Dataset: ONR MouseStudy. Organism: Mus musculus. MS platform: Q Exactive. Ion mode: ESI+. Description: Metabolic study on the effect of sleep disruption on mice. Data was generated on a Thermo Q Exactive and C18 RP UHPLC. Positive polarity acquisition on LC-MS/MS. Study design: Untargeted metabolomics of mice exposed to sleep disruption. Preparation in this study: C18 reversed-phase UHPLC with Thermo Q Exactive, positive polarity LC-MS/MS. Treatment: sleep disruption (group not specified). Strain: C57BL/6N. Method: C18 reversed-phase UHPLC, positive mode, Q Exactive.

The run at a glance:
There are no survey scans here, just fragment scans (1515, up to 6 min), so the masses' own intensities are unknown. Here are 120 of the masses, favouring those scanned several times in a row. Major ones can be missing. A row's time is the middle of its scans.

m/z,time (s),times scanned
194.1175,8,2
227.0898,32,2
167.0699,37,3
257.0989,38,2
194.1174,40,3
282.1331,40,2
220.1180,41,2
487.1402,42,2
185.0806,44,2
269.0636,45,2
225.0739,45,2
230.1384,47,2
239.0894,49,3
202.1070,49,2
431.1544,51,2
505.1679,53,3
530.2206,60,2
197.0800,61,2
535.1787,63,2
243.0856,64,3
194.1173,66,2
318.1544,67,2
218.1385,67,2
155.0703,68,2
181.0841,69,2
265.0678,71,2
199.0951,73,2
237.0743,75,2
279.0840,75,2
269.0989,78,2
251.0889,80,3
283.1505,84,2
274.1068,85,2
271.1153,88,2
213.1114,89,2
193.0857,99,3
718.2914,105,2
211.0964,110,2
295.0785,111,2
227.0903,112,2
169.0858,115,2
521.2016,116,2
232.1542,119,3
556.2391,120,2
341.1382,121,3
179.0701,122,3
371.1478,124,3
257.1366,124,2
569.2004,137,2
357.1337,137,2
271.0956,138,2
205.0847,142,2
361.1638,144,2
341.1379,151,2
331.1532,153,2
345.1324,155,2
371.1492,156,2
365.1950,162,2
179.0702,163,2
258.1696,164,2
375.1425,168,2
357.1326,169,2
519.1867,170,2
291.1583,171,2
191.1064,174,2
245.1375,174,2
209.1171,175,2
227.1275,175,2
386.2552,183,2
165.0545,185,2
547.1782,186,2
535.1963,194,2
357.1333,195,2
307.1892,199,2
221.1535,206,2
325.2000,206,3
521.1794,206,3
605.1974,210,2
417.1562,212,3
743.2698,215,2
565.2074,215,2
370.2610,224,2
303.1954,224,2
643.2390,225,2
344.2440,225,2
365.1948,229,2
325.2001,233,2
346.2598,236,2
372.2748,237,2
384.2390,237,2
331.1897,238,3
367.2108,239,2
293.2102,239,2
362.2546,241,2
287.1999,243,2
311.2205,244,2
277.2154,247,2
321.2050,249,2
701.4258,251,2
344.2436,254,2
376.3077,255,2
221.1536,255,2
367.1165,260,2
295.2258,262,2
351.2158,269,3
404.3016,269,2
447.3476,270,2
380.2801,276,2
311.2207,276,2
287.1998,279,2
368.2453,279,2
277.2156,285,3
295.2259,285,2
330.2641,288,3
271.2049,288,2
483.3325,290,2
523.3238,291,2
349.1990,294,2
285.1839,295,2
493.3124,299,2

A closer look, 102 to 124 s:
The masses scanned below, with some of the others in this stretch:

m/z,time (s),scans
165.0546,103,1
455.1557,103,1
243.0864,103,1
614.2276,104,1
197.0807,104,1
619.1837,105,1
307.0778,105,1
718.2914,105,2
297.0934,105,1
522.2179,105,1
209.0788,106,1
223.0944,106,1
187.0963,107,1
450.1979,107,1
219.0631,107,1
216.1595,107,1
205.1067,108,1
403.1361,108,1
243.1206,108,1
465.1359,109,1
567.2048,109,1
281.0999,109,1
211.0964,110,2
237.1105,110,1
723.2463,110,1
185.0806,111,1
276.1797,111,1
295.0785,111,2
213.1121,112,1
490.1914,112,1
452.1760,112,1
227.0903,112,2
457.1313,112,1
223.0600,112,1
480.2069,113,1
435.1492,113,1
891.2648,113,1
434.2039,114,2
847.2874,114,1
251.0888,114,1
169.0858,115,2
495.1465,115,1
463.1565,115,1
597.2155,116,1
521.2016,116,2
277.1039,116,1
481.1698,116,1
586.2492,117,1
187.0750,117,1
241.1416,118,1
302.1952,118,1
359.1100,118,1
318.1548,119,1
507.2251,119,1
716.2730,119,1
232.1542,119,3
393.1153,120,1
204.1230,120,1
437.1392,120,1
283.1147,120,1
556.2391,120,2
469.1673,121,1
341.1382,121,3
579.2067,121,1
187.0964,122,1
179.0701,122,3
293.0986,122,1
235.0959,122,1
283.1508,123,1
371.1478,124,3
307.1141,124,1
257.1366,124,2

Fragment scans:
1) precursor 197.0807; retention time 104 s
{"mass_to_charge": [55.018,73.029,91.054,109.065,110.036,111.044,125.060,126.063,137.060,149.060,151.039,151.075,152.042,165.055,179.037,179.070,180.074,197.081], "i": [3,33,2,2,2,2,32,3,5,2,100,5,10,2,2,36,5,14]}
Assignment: Tentatively beta-Hydroxypropiovanillone, COc1cc(C(=O)CCO)ccc1O (C10H12O4, [M+H]+). Confidence 0.57. Class: Organooxygen compounds.
Chance of each structure for C10H12O4 [M+H]+:
- 57% beta-Hydroxypropiovanillone, COc1cc(C(=O)CCO)ccc1O
- 3% 3-hydroxy-1-(3-hydroxy-4-methoxyphenyl)propan-1-one, COc1ccc(C(=O)CCO)cc1O
- 40% something else
Fragment ions:
- 73.029: C3H5O2+
- 125.060: C7H9O2+
- 151.039: C8H7O3+
- 151.075: C9H11O2+
- 179.070: C10H11O3+
- 197.081: precursor

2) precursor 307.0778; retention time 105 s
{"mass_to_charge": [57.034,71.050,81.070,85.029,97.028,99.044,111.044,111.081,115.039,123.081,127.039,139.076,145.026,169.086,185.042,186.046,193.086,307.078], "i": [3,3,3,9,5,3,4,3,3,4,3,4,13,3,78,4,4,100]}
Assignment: Likely formula C13H16O7 ([M+Na]+, ion C13H16NaO7+). Confidence 0.99.
Chance of each structure for C13H16O7 [M+Na]+:
- 29% Benzoyl-beta-D-glucoside, O=C(OC1OC(CO)C(O)C(O)C1O)c1ccccc1
- 15% Helicin, O=Cc1ccccc1OC1OC(CO)C(O)C(O)C1O
- 4% Helicid, O=Cc1ccc(OC2OC(CO)C(O)C(O)C2O)cc1
- 3% OCC1OC2Oc3ccccc3C(O)OC2C(O)C1O
- 49% something else
Fragment ions:
- 71.050: C4H7O+
- 85.029: C4H5O2+
- 97.028: C5H5O2+
- 111.044: C6H7O2+
- 111.081: C7H11O+
- 115.039: C5H7O3+
- 123.081: C8H11O+
- 127.039: C6H7O3+
- 139.076: C8H11O2+
- 145.026: C7H6NaO2+
- 169.086: C9H13O3+
- 185.042: C6H10NaO5+
- 193.086: C11H13O3+
- 307.078: precursor

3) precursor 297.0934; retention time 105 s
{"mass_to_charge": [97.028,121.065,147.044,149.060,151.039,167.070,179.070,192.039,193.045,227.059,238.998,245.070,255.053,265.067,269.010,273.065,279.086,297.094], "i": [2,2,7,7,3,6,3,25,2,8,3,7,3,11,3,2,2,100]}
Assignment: Neutral losses: CH4O to 265.067.

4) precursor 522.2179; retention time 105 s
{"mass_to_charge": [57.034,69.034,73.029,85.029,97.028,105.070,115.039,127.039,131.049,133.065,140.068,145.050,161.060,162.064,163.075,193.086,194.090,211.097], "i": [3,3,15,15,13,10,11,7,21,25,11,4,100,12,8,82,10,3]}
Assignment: Likely formula C22H32O13 ([M+NH4]+, ion C22H36NO13+). Confidence 0.95. Class: Organooxygen compounds.
Chance of each structure for C22H32O13 [M+NH4]+:
- 28% Tinosinen, COc1cc(C=CCO)cc(OC)c1OC1OC(CO)C(O)C(OC2OCC(O)(CO)C2O)C1O
- 19% COc1cc(C=CCO)cc(OC)c1OC1OC(CO)C(O)C(O)C1OC1OCC(O)(CO)C1O
- 5% COc1cc(C=CCO)cc(OC2OC(CO)C(O)C(O)C2OC2OCC(O)(CO)C2O)c1OC
- 5% COc1cc(C=CCO)cc(OC)c1OC1OCC(O)(COC2OC(CO)C(O)C(O)C2O)C1O
- 5% COc1cc(C=CCO)cc(OC)c1OC1OC(COC2OCC(O)(CO)C2O)C(O)C(O)C1O
- 38% something else
Fragment ions:
- 73.029: C3H5O2+
- 85.029: C4H5O2+
- 97.028: C5H5O2+
- 105.070: C8H9+
- 115.039: C5H7O3+
- 127.039: C6H7O3+
- 131.049: C9H7O+
- 133.065: C9H9O+
- 161.060: C10H9O2+
- 163.075: C10H11O2+
- 193.086: C11H13O3+

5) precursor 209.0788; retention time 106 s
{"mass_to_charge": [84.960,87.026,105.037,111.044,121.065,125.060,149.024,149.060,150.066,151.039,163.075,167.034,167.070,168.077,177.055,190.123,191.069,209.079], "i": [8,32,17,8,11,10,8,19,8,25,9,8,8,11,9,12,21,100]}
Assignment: Neutral losses: H2O to 191.069. Low-mass fragments fit 125.060 C7H9O2+, 111.044 C6H7O2+.

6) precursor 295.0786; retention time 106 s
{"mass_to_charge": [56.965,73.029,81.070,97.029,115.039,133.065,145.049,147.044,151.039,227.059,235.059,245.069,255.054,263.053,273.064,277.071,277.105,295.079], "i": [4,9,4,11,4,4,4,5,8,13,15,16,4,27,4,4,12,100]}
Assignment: Best ion formula, uncertain: C12H16NaO7+. Confidence 0.88.
Fragment ions:
- 73.029: C3H5O2+
- 81.070: C6H9+
- 97.029: C5H5O2+
- 115.039: C5H7O3+
- 133.065: C9H9O+
- 145.049: C6H9O4+
- 147.044: C9H7O2+
- 151.039: C8H7O3+
- 235.059: C10H12NaO5+
- 263.053: C11H12NaO6+
- 295.079: precursor

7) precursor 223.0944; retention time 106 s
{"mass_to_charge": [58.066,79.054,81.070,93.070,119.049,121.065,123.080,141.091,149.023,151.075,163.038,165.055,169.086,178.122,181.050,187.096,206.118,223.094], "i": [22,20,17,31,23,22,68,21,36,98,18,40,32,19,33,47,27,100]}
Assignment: Likely formula C10H16O4 ([M+Na]+, ion C10H16NaO4+). A better scan would help confirm this. Confidence 0.71.
Chance of each structure for C10H16O4 [M+Na]+:
- 26% Camphoric acid, CC1(C(=O)O)CCC(C(=O)O)C1(C)C
- 74% something else
Fragment ions:
- 79.054: C6H7+
- 81.070: C6H9+
- 93.070: C7H9+
- 119.049: C8H7O+
- 121.065: C8H9O+
- 123.080: C8H11O+
- 141.091: C8H13O2+
- 151.075: C9H11O2+
- 169.086: C9H13O3+
- 187.096: C9H15O4+
- 223.094: precursor

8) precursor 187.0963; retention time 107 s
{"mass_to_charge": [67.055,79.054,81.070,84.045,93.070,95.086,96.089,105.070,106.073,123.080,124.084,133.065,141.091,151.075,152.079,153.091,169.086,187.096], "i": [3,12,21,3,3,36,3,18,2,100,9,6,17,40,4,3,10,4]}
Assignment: Composition C9H15O4+; not identified further. Confidence 1.00.
Fragment ions:
- 79.054: C6H7+
- 81.070: C6H9+
- 95.086: C7H11+
- 105.070: C8H9+
- 123.080: C8H11O+
- 133.065: C9H9O+
- 141.091: C8H13O2+
- 151.075: C9H11O2+
- 169.086: C9H13O3+
- 187.096: precursor

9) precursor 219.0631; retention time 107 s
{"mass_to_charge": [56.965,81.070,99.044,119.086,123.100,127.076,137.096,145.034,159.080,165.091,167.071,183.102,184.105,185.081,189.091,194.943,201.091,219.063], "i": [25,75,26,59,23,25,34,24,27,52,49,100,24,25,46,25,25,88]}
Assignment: Elutes with scan 1, and together they fit one molecule, C10H12O4, as [M+H]+ there and [M+Na]+ here. That would make the ion C10H12NaO4+.

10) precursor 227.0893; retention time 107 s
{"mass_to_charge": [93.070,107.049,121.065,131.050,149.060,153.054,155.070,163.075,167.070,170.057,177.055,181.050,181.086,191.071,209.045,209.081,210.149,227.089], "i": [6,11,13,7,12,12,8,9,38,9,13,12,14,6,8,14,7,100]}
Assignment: Likely formula C9H16O5 ([M+Na]+, ion C9H16NaO5+). Another ion of the same compound would help confirm this. Confidence 0.92.
Fragment ions:
- 93.070: C7H9+
- 107.049: C7H7O+
- 121.065: C8H9O+
- 131.050: C9H7O+
- 149.060: C9H9O2+
- 153.054: C8H9O3+
- 155.070: C8H11O3+
- 167.070: C9H11O3+
- 227.089: precursor

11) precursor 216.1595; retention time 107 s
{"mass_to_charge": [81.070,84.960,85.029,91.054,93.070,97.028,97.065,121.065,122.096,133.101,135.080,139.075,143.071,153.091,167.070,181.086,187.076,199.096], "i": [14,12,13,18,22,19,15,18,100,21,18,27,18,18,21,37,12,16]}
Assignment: Likely formula C11H21NO3 ([M+H]+, ion C11H22NO3+). Confidence 0.71.
Fragment ions:
- 81.070: C6H9+
- 85.029: C4H5O2+
- 91.054: C7H7+
- 93.070: C7H9+
- 97.028: C5H5O2+
- 97.065: C6H9O+
- 121.065: C8H9O+
- 122.096: C8H12N+
- 133.101: C10H13+
- 135.080: C9H11O+
- 139.075: C8H11O2+
- 143.071: C7H11O3+
- 153.091: C9H13O2+

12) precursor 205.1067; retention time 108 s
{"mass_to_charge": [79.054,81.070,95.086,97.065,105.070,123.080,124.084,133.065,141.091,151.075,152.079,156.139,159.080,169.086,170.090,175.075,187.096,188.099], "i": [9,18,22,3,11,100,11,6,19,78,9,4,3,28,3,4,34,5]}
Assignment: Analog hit: Hydroxysebacic acid | O=C(O)CCCCCCC(O)CC(=O)O | [M+H]+ | delta -14.0157 | -CH2. Ion C9H17O5+, neutral C9H16O5. The link is tentative.
Fragment ions:
- 79.054: C6H7+
- 81.070: C6H9+
- 95.086: C7H11+
- 105.070: C8H9+
- 123.080: C8H11O+
- 133.065: C9H9O+
- 141.091: C8H13O2+
- 151.075: C9H11O2+
- 169.086: C9H13O3+
- 187.096: C9H15O4+

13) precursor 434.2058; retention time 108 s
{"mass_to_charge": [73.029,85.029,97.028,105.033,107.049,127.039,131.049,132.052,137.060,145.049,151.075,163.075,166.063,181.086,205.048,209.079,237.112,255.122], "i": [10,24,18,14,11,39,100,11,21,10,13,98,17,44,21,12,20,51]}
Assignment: Low-mass fragments fit 97.028 C5H5O2+, 85.029 C4H5O2+, 73.029 C3H5O2+.

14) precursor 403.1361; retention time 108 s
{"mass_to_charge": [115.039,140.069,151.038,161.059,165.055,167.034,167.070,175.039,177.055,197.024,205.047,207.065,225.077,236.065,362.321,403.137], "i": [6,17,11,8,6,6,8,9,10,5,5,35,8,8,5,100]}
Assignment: Best ion formula, uncertain: C19H24NaO8+. A better scan would help confirm this. Confidence 0.78.
Fragment ions:
- 115.039: C5H7O3+
- 151.038: C8H7O3+
- 161.059: C10H9O2+
- 165.055: C9H9O3+
- 167.034: C8H7O4+
- 167.070: C9H11O3+
- 175.039: C10H7O3+
- 177.055: C10H9O3+
- 205.047: C9H10NaO4+
- 207.065: C11H11O4+
- 225.077: C11H13O5+
- 236.065: C10H13NaO5+•
- 403.137: precursor

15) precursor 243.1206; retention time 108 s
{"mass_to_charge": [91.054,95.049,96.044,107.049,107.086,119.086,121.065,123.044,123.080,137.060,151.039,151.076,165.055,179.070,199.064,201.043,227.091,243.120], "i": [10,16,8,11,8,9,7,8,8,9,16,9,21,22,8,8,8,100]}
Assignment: Best ion formula, uncertain: C10H20NaO5+. Another ion of the same compound would help confirm this.

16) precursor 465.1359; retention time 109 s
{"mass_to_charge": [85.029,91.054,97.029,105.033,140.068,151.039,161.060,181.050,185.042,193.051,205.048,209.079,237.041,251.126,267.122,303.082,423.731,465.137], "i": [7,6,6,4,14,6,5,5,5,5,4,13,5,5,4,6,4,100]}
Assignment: Best ion formula, uncertain: C20H26NaO11+. Confidence 0.81.
Fragment ions:
- 85.029: C4H5O2+
- 91.054: C7H7+
- 97.029: C5H5O2+
- 105.033: C7H5O+
- 151.039: C8H7O3+
- 161.060: C10H9O2+
- 181.050: C9H9O4+
- 185.042: C6H10NaO5+
- 205.048: C9H10NaO4+
- 209.079: C9H14NaO4+
- 251.126: C12H20NaO4+
- 267.122: C14H19O5+
- 303.082: C14H16NaO6+
- 465.137: precursor

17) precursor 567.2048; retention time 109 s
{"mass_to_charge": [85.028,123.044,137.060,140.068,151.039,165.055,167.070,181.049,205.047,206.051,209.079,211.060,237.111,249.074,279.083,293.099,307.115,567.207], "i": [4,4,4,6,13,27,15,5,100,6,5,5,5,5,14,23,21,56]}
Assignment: Likely formula C25H36O13 ([M+Na]+, ion C25H36NaO13+). Confidence 0.90.
Fragment ions:
- 85.028: C4H5O2+
- 123.044: C7H7O2+
- 151.039: C8H7O3+
- 165.055: C9H9O3+
- 167.070: C9H11O3+
- 181.049: C9H9O4+
- 205.047: C9H10NaO4+
- 209.079: C9H14NaO4+
- 211.060: C10H11O5+
- 249.074: C11H14NaO5+
- 279.083: C12H16NaO6+
- 293.099: C13H18NaO6+
- 307.115: C14H20NaO6+
- 567.207: precursor

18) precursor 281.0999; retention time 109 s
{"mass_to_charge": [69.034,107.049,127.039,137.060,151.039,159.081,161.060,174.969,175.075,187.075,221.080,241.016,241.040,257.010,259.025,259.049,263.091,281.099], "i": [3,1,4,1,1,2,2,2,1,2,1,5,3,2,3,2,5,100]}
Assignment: Composition C12H18NaO6+; not identified further. Another ion of the same compound would help confirm this. Confidence 0.93.
Fragment ions:
- 69.034: C4H5O+
- 107.049: C7H7O+
- 127.039: C6H7O3+
- 151.039: C8H7O3+
- 159.081: C11H11O+
- 161.060: C10H9O2+
- 175.075: C11H11O2+
- 187.075: C12H11O2+
- 221.080: C12H13O4+
- 281.099: precursor

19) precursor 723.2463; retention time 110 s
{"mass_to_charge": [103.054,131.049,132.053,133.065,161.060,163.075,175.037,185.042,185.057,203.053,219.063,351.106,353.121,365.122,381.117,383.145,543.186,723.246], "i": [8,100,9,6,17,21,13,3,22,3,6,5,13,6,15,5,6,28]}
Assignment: Likely formula C32H44O17 ([M+Na]+, ion C32H44NaO17+). Confidence 0.97.
Fragment ions:
- 103.054: C8H7+
- 131.049: C9H7O+
- 133.065: C9H9O+
- 161.060: C10H9O2+
- 163.075: C10H11O2+
- 175.037: C8H8NaO3+
- 185.057: C10H10NaO2+
- 219.063: C10H12NaO4+
- 353.121: C15H22NaO8+
- 383.145: C20H24NaO6+
- 543.186: C26H32NaO11+
- 723.246: precursor

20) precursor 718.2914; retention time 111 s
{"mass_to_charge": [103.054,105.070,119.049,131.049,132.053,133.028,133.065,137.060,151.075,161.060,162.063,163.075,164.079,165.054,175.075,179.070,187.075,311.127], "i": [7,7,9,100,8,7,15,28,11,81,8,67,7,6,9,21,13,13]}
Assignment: Elutes with scan 19, and together they fit one molecule, C32H44O17, as [M+Na]+ there and [M+NH4]+ here. The ion is then C32H48NO17+.
Chance of each structure for C32H44O17 [M+NH4]+:
- 14% COc1cc(C=CCOC2OC(CO)C(O)C(O)C2O)ccc1OC(CO)C(O)c1ccc(OC2OC(CO)C(O)C(O)C2O)c(OC)c1
- 3% COc1cc(C=CCO)ccc1OC(CO)C(OC1OC(CO)C(O)C(O)C1O)c1ccc(OC2OC(CO)C(O)C(O)C2O)c(OC)c1 (in silico)
- 83% something else
Fragment ions:
- 103.054: C8H7+
- 105.070: C8H9+
- 119.049: C8H7O+
- 131.049: C9H7O+
- 133.028: C8H5O2+
- 133.065: C9H9O+
- 151.075: C9H11O2+
- 161.060: C10H9O2+
- 163.075: C10H11O2+
- 165.054: C9H9O3+
- 175.075: C11H11O2+
- 179.070: C10H11O3+
- 187.075: C12H11O2+
- 311.127: C19H19O4+

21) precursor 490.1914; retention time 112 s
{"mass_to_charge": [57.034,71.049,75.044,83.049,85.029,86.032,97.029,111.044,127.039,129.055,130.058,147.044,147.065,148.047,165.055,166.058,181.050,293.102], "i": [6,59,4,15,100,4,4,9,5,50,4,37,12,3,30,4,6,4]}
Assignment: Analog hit: Glucopyranoside, 4-ethenylphenyl 6-O-(6-deoxy-alpha-L-mannopyranosyl)- | C=Cc1ccc(OC2OC(COC3OC(C)C(O)C(O)C3O)C(O)C(O)C2O)cc1 | [M+NH4]+ | delta +43.9898 | +CO2. That gives C21H28O12 ([M+NH4]+). Probably a carboxyl group added; the site is not known. The formula is firmer than the structure.
Fragment ions:
- 57.034: C3H5O+
- 71.049: C4H7O+
- 75.044: C3H7O2+
- 83.049: C5H7O+
- 85.029: C4H5O2+
- 97.029: C5H5O2+
- 111.044: C6H7O2+
- 127.039: C6H7O3+
- 129.055: C6H9O3+
- 147.065: C6H11O4+
- 165.055: C9H9O3+
- 181.050: C9H9O4+

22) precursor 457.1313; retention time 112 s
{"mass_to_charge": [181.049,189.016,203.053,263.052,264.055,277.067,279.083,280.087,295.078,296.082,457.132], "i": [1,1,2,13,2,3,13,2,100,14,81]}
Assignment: Likely formula C18H26O12 ([M+Na]+, ion C18H26NaO12+). Confidence 0.99. Class: Prenol lipids.
Chance of each structure for C18H26O12 [M+Na]+:
- 40% COC(=O)CC1C(C(=O)OC)=COC(OC2OC(CO)C(O)C(O)C2O)C1=CCO
- 60% something else
Fragment ions:
- 263.052: C11H12NaO6+
- 279.083: C12H16NaO6+
- 295.078: C12H16NaO7+
- 457.132: precursor

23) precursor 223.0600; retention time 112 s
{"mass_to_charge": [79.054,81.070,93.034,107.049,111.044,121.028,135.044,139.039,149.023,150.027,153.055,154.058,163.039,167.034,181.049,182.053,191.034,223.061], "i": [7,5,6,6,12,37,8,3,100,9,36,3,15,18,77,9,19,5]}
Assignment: Composition C11H11O5+; not identified further. Confidence 1.00.
Fragment ions:
- 79.054: C6H7+
- 93.034: C6H5O+
- 107.049: C7H7O+
- 111.044: C6H7O2+
- 121.028: C7H5O2+
- 135.044: C8H7O2+
- 149.023: C8H5O3+
- 153.055: C8H9O3+
- 163.039: C9H7O3+
- 167.034: C8H7O4+
- 181.049: C9H9O4+
- 191.034: C10H7O4+
- 223.061: precursor

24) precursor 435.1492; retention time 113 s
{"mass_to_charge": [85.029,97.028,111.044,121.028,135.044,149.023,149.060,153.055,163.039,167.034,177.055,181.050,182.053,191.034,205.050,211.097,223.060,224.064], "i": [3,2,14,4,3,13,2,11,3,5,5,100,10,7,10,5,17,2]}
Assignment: Appears at about the same time as scan 22, and the two masses fit one molecule, C18H26O12, as [M+Na]+ there and [M+H]+ here. The ion is then C18H27O12+.
Chance of each structure for C18H26O12 [M+H]+:
- 24% COC(=O)CC1C(C(=O)OC)=COC(OC2OC(CO)C(O)C(O)C2O)C1=CCO
- 76% something else
Fragment ions:
- 111.044: C6H7O2+
- 149.023: C8H5O3+
- 153.055: C8H9O3+
- 167.034: C8H7O4+
- 177.055: C10H9O3+
- 181.050: C9H9O4+
- 191.034: C10H7O4+
- 205.050: C11H9O4+
- 211.097: C11H15O4+
- 223.060: C11H11O5+

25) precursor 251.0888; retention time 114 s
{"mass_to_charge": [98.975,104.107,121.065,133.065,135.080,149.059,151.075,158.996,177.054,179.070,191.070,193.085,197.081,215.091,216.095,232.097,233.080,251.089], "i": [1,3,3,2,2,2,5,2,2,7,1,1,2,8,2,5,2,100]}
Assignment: Likely formula C11H16O5 ([M+Na]+, ion C11H16NaO5+). Confidence 0.93.
Fragment ions:
- 121.065: C8H9O+
- 133.065: C9H9O+
- 135.080: C9H11O+
- 149.059: C9H9O2+
- 151.075: C9H11O2+
- 177.054: C10H9O3+
- 179.070: C10H11O3+
- 191.070: C11H11O3+
- 193.085: C11H13O3+
- 197.081: C10H13O4+
- 215.091: C10H15O5+
- 233.080: C11H14NaO4+
- 251.089: precursor

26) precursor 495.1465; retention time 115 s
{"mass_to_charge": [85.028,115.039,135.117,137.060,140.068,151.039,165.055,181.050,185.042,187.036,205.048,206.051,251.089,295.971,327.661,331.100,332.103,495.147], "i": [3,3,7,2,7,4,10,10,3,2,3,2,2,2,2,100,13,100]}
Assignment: Comes out with scan 21, and together they fit one molecule, C21H28O12, as [M+NH4]+ there and [M+Na]+ here. Tentatively CC1OC(OCC2OC(OC(=O)C=Cc3ccc(O)cc3)C(O)C(O)C2O)C(O)C(O)C1O or a related isomer (C21H28O12, [M+Na]+). Confidence 0.51.
Chance of each structure for C21H28O12 [M+Na]+:
- 31% CC1OC(OCC2OC(OC(=O)C=Cc3ccc(O)cc3)C(O)C(O)C2O)C(O)C(O)C1O
- 69% something else
Fragment ions:
- 135.117: C10H15+
- 165.055: C9H9O3+
- 181.050: C9H9O4+
- 331.100: C12H20NaO9+
- 495.147: precursor

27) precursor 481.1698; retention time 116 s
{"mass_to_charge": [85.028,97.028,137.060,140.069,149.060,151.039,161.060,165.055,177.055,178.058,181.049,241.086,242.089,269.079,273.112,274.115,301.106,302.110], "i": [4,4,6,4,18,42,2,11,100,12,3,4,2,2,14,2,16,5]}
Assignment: Likely formula C23H28O11 ([M+H]+, ion C23H29O11+). Confidence 0.97.
Fragment ions:
- 97.028: C5H5O2+
- 149.060: C9H9O2+
- 151.039: C8H7O3+
- 165.055: C9H9O3+
- 177.055: C10H9O3+
- 273.112: C16H17O4+
- 301.106: C17H17O5+

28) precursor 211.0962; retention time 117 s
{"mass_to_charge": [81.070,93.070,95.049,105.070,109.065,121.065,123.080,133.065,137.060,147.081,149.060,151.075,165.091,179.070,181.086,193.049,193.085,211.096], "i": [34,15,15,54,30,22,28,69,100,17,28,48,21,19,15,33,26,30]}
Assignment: Comes out with scan 25, and together they fit one molecule, C11H16O5, as [M+Na]+ there and [M+H-H2O]+ here. That would make the ion C11H15O4+.
Fragment ions:
- 81.070: C6H9+
- 93.070: C7H9+
- 95.049: C6H7O+
- 105.070: C8H9+
- 109.065: C7H9O+
- 121.065: C8H9O+
- 123.080: C8H11O+
- 133.065: C9H9O+
- 147.081: C10H11O+
- 149.060: C9H9O2+
- 151.075: C9H11O2+
- 165.091: C10H13O2+
- 179.070: C10H11O3+
- 181.086: C10H13O3+
- 193.085: C11H13O3+
- 211.096: precursor

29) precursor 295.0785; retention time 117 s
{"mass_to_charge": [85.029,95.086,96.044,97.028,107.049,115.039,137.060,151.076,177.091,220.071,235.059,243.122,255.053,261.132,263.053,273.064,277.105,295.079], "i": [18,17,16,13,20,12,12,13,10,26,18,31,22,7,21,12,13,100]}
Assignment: Likely formula C12H16O7 ([M+Na]+, ion C12H16NaO7+). A better scan would help confirm this. Confidence 0.88.
Fragment ions:
- 85.029: C4H5O2+
- 95.086: C7H11+
- 97.028: C5H5O2+
- 107.049: C7H7O+
- 115.039: C5H7O3+
- 151.076: C9H11O2+
- 177.091: C11H13O2+
- 220.071: C10H13NaO4+•
- 235.059: C10H12NaO5+
- 263.053: C11H12NaO6+
- 295.079: precursor

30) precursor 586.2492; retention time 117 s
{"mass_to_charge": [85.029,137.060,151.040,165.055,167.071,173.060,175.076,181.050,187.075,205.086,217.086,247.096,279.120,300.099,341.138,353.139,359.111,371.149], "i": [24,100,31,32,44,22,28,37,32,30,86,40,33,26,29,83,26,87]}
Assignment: Likely formula C27H36O13 ([M+NH4]+, ion C27H40NO13+). Confidence 0.95. Class: Lignan glycosides.
Fragment ions:
- 85.029: C4H5O2+
- 151.040: C8H7O3+
- 165.055: C9H9O3+
- 167.071: C9H11O3+
- 173.060: C11H9O2+
- 175.076: C11H11O2+
- 181.050: C9H9O4+
- 187.075: C12H11O2+
- 205.086: C12H13O3+
- 217.086: C13H13O3+
- 247.096: C14H15O4+
- 300.099: C17H16O5+•

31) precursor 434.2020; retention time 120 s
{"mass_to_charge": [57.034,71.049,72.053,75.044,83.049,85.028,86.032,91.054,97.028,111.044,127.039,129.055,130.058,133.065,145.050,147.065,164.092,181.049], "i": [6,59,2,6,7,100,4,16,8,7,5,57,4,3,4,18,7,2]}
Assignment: Likely formula C19H28O10 ([M+NH4]+, ion C19H32NO10+). Confidence 1.00. Class: Organooxygen compounds.
Chance of each structure for C19H28O10 [M+NH4]+:
- 15% hydrangeifolin I, CC1OC(OCC2OC(OCc3ccccc3)C(O)C(O)C2O)C(O)C(O)C1O
- 12% CC1OC(OC2C(OCc3ccccc3)OC(CO)C(O)C2O)C(O)C(O)C1O
- 73% something else
Fragment ions:
- 57.034: C3H5O+
- 71.049: C4H7O+
- 75.044: C3H7O2+
- 83.049: C5H7O+
- 85.028: C4H5O2+
- 91.054: C7H7+
- 97.028: C5H5O2+
- 111.044: C6H7O2+
- 127.039: C6H7O3+
- 129.055: C6H9O3+
- 147.065: C6H11O4+
- 164.092: C6H14NO4+

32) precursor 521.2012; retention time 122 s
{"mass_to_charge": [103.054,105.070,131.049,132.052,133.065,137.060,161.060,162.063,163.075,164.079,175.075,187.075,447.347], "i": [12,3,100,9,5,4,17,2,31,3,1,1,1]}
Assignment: Composition C26H33O11+; not identified further. Confidence 1.00.
Fragment ions:
- 103.054: C8H7+
- 131.049: C9H7O+
- 133.065: C9H9O+
- 161.060: C10H9O2+
- 163.075: C10H11O2+

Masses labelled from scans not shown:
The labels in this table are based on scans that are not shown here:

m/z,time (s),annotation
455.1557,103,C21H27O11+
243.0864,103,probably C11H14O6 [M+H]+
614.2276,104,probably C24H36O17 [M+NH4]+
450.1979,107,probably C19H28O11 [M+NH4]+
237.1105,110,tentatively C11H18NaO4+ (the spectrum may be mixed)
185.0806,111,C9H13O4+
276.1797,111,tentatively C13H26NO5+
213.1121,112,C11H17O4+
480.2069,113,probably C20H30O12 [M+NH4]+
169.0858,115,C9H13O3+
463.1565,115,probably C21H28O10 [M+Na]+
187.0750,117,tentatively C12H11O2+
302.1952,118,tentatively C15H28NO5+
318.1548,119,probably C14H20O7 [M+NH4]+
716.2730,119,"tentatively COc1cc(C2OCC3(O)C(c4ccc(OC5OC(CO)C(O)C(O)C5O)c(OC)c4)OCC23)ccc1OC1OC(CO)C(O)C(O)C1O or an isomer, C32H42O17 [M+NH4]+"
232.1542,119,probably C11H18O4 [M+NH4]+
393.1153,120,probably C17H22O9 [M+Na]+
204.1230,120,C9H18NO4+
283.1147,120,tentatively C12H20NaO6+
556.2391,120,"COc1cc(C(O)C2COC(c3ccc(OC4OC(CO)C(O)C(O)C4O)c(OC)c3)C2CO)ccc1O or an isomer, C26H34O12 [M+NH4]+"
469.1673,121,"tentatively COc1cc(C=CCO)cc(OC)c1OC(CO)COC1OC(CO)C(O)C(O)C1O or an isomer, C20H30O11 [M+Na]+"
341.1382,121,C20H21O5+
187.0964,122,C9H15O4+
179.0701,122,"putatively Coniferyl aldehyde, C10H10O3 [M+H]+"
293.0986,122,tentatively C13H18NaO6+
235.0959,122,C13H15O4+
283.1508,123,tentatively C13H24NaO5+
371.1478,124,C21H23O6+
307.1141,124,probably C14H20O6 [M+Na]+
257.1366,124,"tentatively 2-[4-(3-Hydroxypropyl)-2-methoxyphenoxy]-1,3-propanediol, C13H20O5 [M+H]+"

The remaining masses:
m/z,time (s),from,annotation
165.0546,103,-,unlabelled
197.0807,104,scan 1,"tentatively beta-Hydroxypropiovanillone, C10H12O4 [M+H]+"
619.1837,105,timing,probably [M+Na]+ of the molecule that gives 614.2276 (C24H36O17)
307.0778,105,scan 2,probably C13H16O7 [M+Na]+
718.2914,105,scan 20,probably C32H44O17 [M+NH4]+
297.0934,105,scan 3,unlabelled
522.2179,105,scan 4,probably C22H32O13 [M+NH4]+
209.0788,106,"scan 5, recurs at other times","unlabelled (perhaps background, or a peak's tail)"
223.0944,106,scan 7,probably C10H16O4 [M+Na]+
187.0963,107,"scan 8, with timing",probably [M+H-H2O]+ of the molecule that gives 205.1067 (C9H16O5)
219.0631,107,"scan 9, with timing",probably [M+Na]+ of the molecule that gives 197.0807 (tentatively beta-Hydroxypropiovanillone)
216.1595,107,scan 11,probably C11H21NO3 [M+H]+
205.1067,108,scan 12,probably C9H16O5 [M+H]+
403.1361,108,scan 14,tentatively C19H24NaO8+
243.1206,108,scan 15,tentatively C10H20NaO5+
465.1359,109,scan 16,tentatively C20H26NaO11+
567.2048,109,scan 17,probably C25H36O13 [M+Na]+
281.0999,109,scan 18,probably C12H18NaO6+
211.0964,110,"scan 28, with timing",probably [M+H-H2O]+ of the molecule that gives 251.0888 (C11H16O5)
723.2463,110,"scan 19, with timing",probably [M+Na]+ of the molecule that gives 718.2914 (C32H44O17)
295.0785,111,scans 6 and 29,probably C12H16O7 [M+Na]+
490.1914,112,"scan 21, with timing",probably [M+NH4]+ of the molecule that gives 495.1465 (C21H28O12)
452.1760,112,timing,probably [M+NH4]+ of the molecule that gives 435.1492 (C18H26O12)
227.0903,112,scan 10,probably C9H16O5 [M+Na]+
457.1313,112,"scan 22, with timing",probably [M+Na]+ of the molecule that gives 435.1492 (C18H26O12)
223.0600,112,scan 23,C11H11O5+
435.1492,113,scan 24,probably C18H26O12 [M+H]+
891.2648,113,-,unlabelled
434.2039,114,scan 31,probably C19H28O10 [M+NH4]+
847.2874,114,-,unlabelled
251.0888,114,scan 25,probably C11H16O5 [M+Na]+
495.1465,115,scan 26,"tentatively CC1OC(OCC2OC(OC(=O)C=Cc3ccc(O)cc3)C(O)C(O)C2O)C(O)C(O)C1O or an isomer, C21H28O12 [M+Na]+"
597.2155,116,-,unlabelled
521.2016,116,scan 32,C26H33O11+
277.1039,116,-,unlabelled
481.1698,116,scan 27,probably C23H28O11 [M+H]+
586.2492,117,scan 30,probably C27H36O13 [M+NH4]+
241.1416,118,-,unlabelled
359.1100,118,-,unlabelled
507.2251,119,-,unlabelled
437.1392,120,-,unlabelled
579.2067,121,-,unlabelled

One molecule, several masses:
- At 104 s, 2 masses probably come from one molecule, C24H36O17: 614.2276 [M+NH4]+ and 619.1837 [M+Na]+.
- At 104 s, 2 masses probably come from one molecule, tentatively beta-Hydroxypropiovanillone (C10H12O4): 197.0807 [M+H]+ and 219.0631 [M+Na]+.
- At 105 s, 2 masses probably come from one molecule, C32H44O17: 718.2914 [M+NH4]+ and 723.2463 [M+Na]+.
- At 108 s, 2 masses probably come from one molecule, C9H16O5: 205.1067 [M+H]+ and 187.0963 [M+H-H2O]+.
- At 113 s, 3 masses probably come from one molecule, C18H26O12: 435.1492 [M+H]+, 457.1313 [M+Na]+ and 452.1760 [M+NH4]+.
- At 114 s, 2 masses probably come from one molecule, C11H16O5: 251.0888 [M+Na]+ and 211.0964 [M+H-H2O]+.
- At 115 s, 2 masses probably come from one molecule, tentatively CC1OC(OCC2OC(OC(=O)C=Cc3ccc(O)cc3)C(O)C(O)C2O)C(O)C(O)C1O or an isomer (C21H28O12): 495.1465 [M+Na]+ and 490.1914 [M+NH4]+.